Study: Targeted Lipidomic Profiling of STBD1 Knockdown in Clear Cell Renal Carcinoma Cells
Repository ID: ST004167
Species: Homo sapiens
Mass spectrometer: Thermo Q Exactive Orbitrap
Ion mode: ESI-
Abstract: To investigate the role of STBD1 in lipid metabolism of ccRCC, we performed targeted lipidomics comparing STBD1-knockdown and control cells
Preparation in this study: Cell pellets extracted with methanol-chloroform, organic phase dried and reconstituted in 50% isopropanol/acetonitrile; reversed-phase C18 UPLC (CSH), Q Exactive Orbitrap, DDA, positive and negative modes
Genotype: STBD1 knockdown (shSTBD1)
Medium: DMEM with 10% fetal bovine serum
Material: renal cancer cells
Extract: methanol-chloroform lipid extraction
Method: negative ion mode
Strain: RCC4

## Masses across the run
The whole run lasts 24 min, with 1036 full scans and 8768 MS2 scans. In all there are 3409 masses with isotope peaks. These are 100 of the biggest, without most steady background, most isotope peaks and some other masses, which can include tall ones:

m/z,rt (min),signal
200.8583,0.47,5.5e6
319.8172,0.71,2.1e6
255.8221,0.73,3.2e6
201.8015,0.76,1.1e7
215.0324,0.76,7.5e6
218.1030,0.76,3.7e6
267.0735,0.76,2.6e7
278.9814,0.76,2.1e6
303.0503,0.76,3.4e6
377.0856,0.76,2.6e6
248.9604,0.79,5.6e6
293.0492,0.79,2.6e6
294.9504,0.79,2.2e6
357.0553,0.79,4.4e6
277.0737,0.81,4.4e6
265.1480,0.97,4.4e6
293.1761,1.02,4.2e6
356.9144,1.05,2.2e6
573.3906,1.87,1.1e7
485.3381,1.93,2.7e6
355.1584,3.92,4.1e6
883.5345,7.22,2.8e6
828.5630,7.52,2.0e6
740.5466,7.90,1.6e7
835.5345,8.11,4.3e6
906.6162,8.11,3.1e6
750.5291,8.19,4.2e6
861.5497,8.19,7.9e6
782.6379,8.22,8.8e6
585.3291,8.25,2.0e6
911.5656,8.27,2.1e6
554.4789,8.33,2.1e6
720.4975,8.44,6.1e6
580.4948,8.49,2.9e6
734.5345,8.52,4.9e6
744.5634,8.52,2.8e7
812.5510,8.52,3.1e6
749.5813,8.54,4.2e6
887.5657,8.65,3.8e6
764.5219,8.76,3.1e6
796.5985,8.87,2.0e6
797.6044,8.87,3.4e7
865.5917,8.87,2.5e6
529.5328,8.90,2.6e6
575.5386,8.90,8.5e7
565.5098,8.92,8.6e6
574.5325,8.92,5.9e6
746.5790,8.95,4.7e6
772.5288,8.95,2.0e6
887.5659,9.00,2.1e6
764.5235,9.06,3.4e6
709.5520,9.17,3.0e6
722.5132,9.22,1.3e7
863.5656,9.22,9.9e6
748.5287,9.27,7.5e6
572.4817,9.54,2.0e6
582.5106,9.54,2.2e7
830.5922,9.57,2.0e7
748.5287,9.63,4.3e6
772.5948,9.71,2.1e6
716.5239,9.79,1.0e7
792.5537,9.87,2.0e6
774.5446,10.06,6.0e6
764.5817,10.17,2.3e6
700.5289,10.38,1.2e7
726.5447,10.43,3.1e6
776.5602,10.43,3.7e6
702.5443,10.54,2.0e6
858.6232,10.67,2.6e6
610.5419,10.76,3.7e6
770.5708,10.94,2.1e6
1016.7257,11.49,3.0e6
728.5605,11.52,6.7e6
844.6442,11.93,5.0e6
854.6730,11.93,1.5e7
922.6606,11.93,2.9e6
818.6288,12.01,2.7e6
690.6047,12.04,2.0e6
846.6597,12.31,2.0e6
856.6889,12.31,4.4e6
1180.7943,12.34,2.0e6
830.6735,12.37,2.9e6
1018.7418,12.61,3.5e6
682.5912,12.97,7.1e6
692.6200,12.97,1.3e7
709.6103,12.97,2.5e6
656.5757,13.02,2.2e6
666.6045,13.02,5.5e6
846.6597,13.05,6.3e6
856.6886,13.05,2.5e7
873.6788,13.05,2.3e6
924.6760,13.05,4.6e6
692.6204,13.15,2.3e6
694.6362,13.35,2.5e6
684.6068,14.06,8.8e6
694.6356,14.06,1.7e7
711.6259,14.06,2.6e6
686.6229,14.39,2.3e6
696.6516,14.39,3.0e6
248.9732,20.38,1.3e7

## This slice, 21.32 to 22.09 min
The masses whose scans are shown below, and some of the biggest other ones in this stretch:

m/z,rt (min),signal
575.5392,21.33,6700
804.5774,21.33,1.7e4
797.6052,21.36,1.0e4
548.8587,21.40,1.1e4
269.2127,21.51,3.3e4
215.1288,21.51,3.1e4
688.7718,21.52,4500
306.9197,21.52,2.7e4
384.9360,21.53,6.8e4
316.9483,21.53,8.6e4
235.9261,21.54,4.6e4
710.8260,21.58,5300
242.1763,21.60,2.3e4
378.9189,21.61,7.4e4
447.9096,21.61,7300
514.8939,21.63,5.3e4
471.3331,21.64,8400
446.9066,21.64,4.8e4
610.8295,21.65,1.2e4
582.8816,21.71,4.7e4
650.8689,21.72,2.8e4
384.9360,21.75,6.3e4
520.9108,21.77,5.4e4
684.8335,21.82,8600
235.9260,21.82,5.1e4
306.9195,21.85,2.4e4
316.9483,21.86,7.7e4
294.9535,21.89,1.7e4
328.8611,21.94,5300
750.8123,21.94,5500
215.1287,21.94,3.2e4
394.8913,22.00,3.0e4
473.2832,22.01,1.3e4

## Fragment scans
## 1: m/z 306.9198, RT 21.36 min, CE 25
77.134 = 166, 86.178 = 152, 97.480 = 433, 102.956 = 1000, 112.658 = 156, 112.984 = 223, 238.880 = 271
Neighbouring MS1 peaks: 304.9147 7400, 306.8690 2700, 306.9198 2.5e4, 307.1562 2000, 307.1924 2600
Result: Reads as inorganic or metal-containing ion. A better scan would help confirm this.

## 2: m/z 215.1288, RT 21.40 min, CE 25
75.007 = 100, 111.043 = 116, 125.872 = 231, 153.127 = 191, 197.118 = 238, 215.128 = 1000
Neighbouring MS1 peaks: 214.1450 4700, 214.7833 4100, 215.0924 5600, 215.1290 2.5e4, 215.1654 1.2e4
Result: Likely formula C11H20O4 ([M-H]-, ion C11H19O4-). The spectrum may be mixed.

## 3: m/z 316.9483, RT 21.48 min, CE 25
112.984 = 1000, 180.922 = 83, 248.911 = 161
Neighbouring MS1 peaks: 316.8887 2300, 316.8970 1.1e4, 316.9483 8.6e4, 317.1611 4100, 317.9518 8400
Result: Reads as inorganic or metal-containing ion.

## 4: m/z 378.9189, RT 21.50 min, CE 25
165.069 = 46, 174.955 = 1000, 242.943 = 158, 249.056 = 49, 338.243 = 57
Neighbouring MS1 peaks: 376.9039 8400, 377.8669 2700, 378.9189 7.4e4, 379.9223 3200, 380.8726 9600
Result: Reads as inorganic or metal-containing ion.

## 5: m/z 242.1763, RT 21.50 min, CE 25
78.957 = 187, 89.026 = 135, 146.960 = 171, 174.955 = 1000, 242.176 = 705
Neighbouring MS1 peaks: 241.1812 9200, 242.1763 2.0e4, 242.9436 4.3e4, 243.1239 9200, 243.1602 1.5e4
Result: Ion formula probably C13H24NO3-. A better scan would help confirm this. Some main peaks are unassigned, so the spectrum may be mixed.

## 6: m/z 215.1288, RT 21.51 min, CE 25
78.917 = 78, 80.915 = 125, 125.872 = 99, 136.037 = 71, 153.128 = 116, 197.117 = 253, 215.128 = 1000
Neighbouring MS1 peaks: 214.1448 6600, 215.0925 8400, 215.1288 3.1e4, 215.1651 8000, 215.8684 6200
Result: Likely formula C11H20O4 ([M-H]-, ion C11H19O4-).

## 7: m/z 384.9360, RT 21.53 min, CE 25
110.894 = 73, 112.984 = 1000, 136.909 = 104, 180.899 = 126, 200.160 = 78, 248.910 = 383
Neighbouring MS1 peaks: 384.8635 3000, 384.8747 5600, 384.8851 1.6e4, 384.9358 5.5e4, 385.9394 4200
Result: Reads as salt cluster ion (C6O6F9Na2-).

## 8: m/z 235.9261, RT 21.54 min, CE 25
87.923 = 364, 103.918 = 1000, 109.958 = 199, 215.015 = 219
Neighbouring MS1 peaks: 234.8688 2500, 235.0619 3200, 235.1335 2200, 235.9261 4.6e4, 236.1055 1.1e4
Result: Reads as inorganic or metal-containing ion.

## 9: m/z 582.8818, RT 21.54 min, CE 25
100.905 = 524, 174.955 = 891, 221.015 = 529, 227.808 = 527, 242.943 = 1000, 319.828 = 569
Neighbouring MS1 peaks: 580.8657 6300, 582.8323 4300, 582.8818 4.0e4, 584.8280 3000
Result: Reads as inorganic or metal-containing ion.

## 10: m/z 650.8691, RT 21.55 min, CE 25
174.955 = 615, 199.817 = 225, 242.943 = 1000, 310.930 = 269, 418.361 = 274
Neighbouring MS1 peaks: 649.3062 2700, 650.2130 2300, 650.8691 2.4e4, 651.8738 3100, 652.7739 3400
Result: Reads as inorganic or metal-containing ion.

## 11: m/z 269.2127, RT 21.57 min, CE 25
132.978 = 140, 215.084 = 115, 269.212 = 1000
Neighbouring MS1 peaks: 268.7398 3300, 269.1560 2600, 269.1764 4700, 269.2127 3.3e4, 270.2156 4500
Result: Ion formula C16H29O3-; adduct and structure open. A better scan would help confirm this.

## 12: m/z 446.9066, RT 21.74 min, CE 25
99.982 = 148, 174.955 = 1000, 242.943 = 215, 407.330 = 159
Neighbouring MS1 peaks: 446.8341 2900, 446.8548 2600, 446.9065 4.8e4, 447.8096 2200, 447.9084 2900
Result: Reads as inorganic or metal-containing ion.

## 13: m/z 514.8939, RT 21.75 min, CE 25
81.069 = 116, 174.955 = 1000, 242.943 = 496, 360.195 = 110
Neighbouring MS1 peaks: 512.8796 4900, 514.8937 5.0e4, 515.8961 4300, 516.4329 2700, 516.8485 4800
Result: Reads as inorganic or metal-containing ion.

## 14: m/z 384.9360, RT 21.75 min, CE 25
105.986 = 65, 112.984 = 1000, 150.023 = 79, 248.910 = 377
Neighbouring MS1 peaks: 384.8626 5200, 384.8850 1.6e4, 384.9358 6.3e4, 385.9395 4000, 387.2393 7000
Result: Reads as inorganic or metal-containing ion.

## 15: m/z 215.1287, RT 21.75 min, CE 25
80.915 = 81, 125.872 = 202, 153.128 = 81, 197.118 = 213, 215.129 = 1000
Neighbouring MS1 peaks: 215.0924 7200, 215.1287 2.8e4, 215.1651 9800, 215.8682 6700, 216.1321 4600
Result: Likely formula C11H20O4 ([M-H]-, ion C11H19O4-).
Annotated peaks:
153.128 C10H17O-
197.118 C11H17O3-
215.129 precursor

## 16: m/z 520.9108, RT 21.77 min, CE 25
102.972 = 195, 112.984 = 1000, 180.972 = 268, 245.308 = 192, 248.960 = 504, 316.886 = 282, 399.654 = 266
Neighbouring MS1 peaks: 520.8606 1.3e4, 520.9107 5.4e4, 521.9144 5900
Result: Reads as inorganic or metal-containing ion.

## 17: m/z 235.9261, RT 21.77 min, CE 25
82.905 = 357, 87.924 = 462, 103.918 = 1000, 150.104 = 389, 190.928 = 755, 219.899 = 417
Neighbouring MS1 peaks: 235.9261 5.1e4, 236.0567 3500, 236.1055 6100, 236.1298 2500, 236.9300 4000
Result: Reads as inorganic or metal-containing ion.

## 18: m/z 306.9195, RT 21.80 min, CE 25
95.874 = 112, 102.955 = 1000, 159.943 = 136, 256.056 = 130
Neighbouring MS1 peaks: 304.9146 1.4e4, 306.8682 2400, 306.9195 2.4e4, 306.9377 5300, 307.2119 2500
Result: Reads as inorganic or metal-containing ion.

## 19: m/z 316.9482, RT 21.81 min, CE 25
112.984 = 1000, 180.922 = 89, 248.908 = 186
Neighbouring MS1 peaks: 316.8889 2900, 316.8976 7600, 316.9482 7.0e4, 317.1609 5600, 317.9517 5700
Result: Reads as inorganic or metal-containing ion.

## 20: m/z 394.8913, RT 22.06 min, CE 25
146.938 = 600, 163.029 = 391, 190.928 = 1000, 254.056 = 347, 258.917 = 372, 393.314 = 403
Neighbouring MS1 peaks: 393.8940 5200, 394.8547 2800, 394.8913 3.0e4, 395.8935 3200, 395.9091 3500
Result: Reads as inorganic or metal-containing ion. A better scan would help confirm this.

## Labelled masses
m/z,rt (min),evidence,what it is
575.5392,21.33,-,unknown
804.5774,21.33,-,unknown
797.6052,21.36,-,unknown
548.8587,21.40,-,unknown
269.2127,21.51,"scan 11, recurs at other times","probably C16H29O3- (perhaps background, or a peak's tail)"
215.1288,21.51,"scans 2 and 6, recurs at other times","probably C11H20O4 [M-H]- (the spectrum may be mixed) (perhaps background, or a peak's tail)"
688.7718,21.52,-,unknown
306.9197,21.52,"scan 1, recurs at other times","probably an inorganic or metal-containing ion (perhaps background, or a peak's tail)"
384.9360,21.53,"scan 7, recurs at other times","probably a salt cluster ion (perhaps background, or a peak's tail)"
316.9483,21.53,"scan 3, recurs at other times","probably an inorganic or metal-containing ion (perhaps background, or a peak's tail)"
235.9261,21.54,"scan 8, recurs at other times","probably an inorganic or metal-containing ion (perhaps background, or a peak's tail)"
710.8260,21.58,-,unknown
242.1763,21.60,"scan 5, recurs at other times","tentatively C13H24NO3- (the spectrum may be mixed) (perhaps background, or a peak's tail)"
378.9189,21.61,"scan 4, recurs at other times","probably an inorganic or metal-containing ion (perhaps background, or a peak's tail)"
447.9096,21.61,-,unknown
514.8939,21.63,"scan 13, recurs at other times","probably an inorganic or metal-containing ion (perhaps background, or a peak's tail)"
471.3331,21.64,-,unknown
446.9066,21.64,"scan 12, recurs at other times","probably an inorganic or metal-containing ion (perhaps background, or a peak's tail)"
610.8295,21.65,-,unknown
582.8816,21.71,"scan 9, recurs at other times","probably an inorganic or metal-containing ion (perhaps background, or a peak's tail)"
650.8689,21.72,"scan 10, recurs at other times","probably an inorganic or metal-containing ion (perhaps background, or a peak's tail)"
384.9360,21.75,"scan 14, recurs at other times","probably an inorganic or metal-containing ion (perhaps background, or a peak's tail)"
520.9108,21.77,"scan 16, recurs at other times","probably an inorganic or metal-containing ion (perhaps background, or a peak's tail)"
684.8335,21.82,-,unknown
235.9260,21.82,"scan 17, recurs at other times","probably an inorganic or metal-containing ion (perhaps background, or a peak's tail)"
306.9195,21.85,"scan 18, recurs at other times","probably an inorganic or metal-containing ion (perhaps background, or a peak's tail)"
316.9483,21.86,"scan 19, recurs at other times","probably an inorganic or metal-containing ion (perhaps background, or a peak's tail)"
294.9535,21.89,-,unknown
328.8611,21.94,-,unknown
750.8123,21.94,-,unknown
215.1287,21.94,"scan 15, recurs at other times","probably C11H20O4 [M-H]- (perhaps background, or a peak's tail)"
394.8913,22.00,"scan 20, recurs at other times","probably an inorganic or metal-containing ion (perhaps background, or a peak's tail)"
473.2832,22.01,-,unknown